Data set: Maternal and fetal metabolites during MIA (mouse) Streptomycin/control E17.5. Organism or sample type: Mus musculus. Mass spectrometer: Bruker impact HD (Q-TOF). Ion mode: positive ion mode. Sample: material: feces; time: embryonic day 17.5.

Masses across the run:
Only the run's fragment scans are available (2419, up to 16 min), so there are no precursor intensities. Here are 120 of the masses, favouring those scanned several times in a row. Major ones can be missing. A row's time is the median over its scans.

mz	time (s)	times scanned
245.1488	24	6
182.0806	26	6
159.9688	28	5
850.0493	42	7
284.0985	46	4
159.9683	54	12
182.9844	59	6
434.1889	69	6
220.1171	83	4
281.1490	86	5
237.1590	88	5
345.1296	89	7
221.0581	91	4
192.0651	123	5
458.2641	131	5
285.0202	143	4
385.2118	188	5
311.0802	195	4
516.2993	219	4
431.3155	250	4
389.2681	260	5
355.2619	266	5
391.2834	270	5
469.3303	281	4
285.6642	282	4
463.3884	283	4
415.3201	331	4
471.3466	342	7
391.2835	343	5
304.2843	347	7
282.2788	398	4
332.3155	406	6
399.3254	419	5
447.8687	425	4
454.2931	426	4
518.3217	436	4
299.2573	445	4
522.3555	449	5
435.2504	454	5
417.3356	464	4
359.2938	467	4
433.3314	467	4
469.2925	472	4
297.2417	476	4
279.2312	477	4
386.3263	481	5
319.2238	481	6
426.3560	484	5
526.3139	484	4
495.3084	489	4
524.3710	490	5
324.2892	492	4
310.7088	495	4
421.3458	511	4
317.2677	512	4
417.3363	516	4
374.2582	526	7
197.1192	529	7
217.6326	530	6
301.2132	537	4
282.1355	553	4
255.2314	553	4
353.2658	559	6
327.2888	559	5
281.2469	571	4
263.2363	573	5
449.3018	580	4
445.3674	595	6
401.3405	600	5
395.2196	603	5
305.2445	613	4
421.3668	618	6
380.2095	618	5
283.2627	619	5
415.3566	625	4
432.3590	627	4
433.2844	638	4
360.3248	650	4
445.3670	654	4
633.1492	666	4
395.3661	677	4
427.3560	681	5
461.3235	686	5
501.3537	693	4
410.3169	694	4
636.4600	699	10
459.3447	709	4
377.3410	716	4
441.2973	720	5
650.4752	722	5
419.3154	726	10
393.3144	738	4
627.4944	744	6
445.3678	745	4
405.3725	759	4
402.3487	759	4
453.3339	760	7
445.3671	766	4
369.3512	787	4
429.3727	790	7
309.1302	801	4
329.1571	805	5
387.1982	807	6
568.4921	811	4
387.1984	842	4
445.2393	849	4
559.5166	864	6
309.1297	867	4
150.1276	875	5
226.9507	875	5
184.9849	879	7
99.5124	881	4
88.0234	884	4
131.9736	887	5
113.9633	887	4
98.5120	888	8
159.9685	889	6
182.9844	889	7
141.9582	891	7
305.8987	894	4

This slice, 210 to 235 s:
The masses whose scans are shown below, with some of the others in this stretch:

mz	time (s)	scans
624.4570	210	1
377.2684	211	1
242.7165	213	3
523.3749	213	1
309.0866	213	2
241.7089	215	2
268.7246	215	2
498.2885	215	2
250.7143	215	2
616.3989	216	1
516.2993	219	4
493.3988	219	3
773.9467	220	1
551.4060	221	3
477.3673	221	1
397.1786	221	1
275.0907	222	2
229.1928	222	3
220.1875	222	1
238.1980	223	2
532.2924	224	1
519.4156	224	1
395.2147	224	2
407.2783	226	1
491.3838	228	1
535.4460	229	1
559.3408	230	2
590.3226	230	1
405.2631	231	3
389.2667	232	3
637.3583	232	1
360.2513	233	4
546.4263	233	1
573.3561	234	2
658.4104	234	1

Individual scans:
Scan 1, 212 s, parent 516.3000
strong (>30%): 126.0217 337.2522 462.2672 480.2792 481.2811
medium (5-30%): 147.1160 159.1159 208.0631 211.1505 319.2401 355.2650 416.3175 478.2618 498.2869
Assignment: Composition C26H46NO7S+; not identified further. (p = 1.00). Likely class: Steroids and steroid derivatives.
Annotated peaks: 126.0217 = C2H8NO3S+; 147.1160 = C11H15+; 159.1159 = C12H15+; 208.0631 = C7H14NO4S+; 211.1505 = C13H23S+; 319.2401 = C24H31+; 337.2522 = C24H33O+; 355.2650 = C21H39O2S+; 416.3175 = C23H46NO3S+ (loss of C3O4); 462.2672 = C26H40NO4S+ (loss of 3 H2O); 498.2869 = C26H44NO6S+ (loss of H2O)

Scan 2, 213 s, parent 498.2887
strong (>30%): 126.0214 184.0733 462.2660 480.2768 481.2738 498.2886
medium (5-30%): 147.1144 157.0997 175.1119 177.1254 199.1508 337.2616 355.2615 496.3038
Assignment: Neutral losses: H2O to 480.2768, 2 H2O to 462.2660.

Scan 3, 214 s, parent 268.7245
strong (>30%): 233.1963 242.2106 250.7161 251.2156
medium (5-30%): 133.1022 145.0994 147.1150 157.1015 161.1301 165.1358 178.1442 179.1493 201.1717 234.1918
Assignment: Not annotated.

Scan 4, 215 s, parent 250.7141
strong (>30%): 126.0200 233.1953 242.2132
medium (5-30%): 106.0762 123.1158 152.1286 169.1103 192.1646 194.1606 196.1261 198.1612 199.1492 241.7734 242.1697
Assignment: Unknown.

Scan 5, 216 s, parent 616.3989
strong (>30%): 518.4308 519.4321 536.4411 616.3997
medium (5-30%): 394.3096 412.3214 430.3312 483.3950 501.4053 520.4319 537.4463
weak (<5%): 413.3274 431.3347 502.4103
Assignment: C31H58N3O7S+; most likely C31H57N3O7S as [M+H]+. No structure assigned. (p = 0.86). Likely class: Steroids and steroid derivatives.
Chance of each structure for C31H57N3O7S [M+H]+: CC(CCC(=O)NCCCCNCCCN)C1CCC2C3C(O)CC4CC(OS(=O)(=O)O)CCC4(C)C3CC(O)C12C (in silico): 0.07; CC(CCC(=O)NCCCNCCCCN)C1CCC2C3C(O)CC4CC(OS(=O)(=O)O)CCC4(C)C3CC(O)C12C (in silico): 0.07; something else: 0.86
Annotated peaks: 394.3096 = C19H44N3O3S+; 430.3312 = C27H44NO3+; 483.3950 = C28H55N2O2S+; 501.4053 = C28H57N2O3S+; 518.4308 = C31H56N3O3+ (loss of H2O4S); 536.4411 = C31H58N3O4+ (loss of SO3); 616.3997 = precursor

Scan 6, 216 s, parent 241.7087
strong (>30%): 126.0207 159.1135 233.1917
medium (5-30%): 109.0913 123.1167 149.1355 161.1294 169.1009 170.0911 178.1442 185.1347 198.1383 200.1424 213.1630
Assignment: Unassigned.

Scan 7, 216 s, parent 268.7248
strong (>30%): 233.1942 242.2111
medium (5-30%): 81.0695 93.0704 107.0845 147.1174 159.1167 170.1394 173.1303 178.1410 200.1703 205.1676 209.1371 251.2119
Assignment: Not annotated.

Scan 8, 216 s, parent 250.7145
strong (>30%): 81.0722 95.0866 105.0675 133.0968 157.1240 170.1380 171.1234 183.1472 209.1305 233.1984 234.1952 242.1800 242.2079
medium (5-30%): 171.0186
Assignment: Not annotated.

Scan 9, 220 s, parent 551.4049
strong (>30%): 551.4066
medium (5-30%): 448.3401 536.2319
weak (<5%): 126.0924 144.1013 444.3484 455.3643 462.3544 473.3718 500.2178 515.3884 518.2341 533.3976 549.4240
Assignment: Tentative composition C31H55N2O6+.

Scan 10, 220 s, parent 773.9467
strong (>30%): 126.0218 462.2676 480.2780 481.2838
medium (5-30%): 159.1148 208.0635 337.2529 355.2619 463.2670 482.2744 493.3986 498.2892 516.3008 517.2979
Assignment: No confident match or formula.

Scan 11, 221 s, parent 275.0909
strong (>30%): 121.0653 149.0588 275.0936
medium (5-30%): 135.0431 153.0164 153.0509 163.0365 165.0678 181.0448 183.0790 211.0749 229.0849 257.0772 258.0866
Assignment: Neutral losses: CH2O2 to 229.0849, CH2O2 + H2O to 211.0749.

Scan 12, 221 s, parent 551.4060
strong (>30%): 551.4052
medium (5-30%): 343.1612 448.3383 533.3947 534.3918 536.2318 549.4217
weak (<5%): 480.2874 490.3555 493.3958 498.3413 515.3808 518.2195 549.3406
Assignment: Tentative composition C31H55N2O6+. This scan alone may not settle the call.

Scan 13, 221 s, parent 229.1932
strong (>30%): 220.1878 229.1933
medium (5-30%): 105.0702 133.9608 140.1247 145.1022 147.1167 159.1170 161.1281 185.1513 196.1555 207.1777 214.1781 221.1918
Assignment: By mass alone: 147.1167 C11H15+.

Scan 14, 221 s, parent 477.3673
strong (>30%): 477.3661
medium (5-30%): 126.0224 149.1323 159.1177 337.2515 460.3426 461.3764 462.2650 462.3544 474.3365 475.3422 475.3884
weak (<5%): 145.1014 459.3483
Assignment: Composition C28H49N2O4+; not identified further. This scan alone may not settle the call.

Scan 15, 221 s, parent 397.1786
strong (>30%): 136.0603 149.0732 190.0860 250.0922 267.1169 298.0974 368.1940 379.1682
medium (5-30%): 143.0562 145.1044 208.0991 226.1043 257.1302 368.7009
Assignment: C19H29N2O5S+; most likely C19H28N2O5S as [M+H]+. No structure assigned. (p = 0.75).
Chance of each structure for C19H28N2O5S [M+H]+: COCC(=O)NC1C(c2cccs2)N(C(=O)C2CCOCC2)CCC1(C)O: 0.38; something else: 0.62
Annotated peaks: 136.0603 = C4H10NO4+; 145.1044 = C8H17S+; 149.0732 = C5H13N2OS+; 190.0860 = C11H12NO2+; 208.0991 = C8H18NO3S+; 257.1302 = C12H21N2O2S+; 298.0974 = C13H18N2O4S+•; 379.1682 = C19H27N2O4S+ (loss of H2O)

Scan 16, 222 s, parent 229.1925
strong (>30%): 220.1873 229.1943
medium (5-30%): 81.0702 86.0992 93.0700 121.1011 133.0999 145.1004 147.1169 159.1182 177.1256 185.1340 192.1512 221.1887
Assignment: By mass alone: 145.1004 C11H13+, 121.1011 C9H13+, 93.0700 C7H9+, 81.0702 C6H9+.

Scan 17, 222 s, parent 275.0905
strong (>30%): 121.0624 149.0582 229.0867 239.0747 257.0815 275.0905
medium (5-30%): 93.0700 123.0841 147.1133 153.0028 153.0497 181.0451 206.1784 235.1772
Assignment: Tentative composition C15H15O5+. Some main peaks are unassigned, so the spectrum may be mixed.

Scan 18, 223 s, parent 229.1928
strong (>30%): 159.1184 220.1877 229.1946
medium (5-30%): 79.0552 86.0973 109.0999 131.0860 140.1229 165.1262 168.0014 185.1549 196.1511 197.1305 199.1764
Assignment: No confident match or formula.

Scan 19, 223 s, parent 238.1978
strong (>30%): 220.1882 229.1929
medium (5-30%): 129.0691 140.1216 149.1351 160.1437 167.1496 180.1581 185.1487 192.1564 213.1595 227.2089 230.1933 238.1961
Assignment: Neutral losses: H2O to 220.1882.

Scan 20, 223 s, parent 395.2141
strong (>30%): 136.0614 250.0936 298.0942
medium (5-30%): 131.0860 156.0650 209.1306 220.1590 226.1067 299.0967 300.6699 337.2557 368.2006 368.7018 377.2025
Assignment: Neutral losses: H2O to 377.2025. By mass alone: 156.0650 C7H10NO3+, 136.0614 C5H6N5+. Often a marker: 136.0614 (protonated adenine); isomers are possible.

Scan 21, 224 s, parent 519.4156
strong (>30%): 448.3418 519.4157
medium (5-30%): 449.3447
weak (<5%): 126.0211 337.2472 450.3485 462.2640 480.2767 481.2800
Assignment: Ranked ion formulas (unconfirmed): C31H55N2O4+ 0.14.

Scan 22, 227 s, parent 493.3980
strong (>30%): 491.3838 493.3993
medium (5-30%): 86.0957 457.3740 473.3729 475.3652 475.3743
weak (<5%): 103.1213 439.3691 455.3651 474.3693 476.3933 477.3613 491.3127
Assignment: Ranked ion formulas (unconfirmed): C29H53N2O4+ 0.17. By mass alone: 86.0957 C5H12N+.

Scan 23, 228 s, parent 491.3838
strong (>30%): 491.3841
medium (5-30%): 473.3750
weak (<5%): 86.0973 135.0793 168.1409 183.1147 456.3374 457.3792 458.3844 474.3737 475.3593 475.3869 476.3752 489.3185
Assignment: Tentative composition C29H51N2O4+.

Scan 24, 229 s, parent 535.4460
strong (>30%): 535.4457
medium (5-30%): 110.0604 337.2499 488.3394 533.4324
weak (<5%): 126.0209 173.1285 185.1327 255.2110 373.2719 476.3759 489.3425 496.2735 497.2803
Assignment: By mass alone: 173.1285 C8H17N2O2+.

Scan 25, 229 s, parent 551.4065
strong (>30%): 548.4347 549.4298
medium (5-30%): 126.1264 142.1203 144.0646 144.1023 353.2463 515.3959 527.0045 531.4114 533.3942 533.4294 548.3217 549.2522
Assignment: Tentative composition C31H55N2O6+. This scan alone may not settle the call.

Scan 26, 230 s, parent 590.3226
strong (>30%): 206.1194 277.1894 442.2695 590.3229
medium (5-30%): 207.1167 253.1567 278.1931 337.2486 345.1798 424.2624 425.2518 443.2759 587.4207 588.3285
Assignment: A weak lead: LPC 22:6, C30H50NO7P, [M+Na]+. This scan alone may not settle the call. (p = 0.65).
Annotated peaks: 207.1167 = C16H15+; 345.1798 = C15H31NaO5P+; 590.3229 = precursor

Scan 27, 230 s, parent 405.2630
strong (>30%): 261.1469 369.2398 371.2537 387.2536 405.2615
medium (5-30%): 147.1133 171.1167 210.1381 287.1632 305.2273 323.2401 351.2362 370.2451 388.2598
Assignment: C24H37O5+; most likely C24H36O5 as [M+H]+. No structure assigned.

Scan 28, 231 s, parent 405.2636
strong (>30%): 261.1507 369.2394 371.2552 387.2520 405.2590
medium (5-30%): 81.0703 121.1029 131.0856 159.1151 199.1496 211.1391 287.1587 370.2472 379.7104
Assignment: Neutral losses: H2O to 387.2520. By mass alone: 131.0856 C10H11+.

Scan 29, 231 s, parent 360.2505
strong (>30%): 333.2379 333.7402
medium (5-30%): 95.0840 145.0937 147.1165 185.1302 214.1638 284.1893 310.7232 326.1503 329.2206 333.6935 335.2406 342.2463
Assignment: By mass alone: 147.1165 C11H15+.

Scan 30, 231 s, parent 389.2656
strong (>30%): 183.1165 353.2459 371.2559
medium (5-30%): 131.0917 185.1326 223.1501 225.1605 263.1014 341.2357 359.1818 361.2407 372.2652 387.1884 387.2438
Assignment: Tentative composition C22H38NaO4+.

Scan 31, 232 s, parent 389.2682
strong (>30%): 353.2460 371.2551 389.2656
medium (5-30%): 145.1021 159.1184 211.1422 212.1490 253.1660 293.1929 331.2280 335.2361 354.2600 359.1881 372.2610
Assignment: C24H37O4+; most likely C24H36O4 as [M+H]+. No structure assigned.

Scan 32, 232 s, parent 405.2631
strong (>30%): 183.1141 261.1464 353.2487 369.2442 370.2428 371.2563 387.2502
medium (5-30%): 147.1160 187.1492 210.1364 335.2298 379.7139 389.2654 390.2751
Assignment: C24H37O5+; most likely C24H36O5 as [M+H]+. No structure assigned. Some main peaks are unassigned, so the spectrum may be mixed.

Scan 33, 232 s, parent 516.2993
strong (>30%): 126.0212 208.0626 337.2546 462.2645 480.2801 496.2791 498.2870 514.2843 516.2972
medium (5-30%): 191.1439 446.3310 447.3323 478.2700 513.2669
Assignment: Tentative composition C26H46NO7S+.

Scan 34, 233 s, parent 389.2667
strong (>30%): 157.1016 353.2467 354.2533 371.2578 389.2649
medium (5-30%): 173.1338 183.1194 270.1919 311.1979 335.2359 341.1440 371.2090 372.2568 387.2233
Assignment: Composition C24H37O4+; not identified further. This scan alone may not settle the call.

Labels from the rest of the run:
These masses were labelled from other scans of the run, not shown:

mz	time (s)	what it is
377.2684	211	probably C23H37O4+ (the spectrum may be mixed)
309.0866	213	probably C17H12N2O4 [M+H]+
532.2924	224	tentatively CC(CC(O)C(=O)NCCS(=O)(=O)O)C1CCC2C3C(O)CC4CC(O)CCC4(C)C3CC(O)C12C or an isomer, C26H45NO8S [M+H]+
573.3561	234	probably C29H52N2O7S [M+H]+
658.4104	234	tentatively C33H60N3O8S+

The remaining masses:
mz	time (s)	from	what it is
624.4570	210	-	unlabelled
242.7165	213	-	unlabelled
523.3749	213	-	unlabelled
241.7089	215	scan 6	unlabelled
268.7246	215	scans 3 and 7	unlabelled
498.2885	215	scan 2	unlabelled
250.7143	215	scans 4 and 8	unlabelled
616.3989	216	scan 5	probably C31H57N3O7S [M+H]+
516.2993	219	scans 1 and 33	C26H46NO7S+
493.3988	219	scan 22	unlabelled
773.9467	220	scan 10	unlabelled
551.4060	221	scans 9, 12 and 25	tentatively C31H55N2O6+
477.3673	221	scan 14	probably C28H49N2O4+
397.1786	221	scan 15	probably C19H28N2O5S [M+H]+
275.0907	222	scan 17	tentatively C15H15O5+ (the spectrum may be mixed)
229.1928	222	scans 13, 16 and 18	unlabelled
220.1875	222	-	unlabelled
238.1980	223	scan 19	unlabelled
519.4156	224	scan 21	unlabelled
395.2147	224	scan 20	unlabelled
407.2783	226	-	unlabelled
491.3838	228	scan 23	tentatively C29H51N2O4+
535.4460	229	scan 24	unlabelled
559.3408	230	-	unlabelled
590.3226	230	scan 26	tentatively LPC 22:6, C30H50NO7P [M+Na]+
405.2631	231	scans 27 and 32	probably C24H36O5 [M+H]+
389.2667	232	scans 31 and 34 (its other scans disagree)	probably C24H36O4 [M+H]+
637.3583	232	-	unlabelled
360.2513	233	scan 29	unlabelled
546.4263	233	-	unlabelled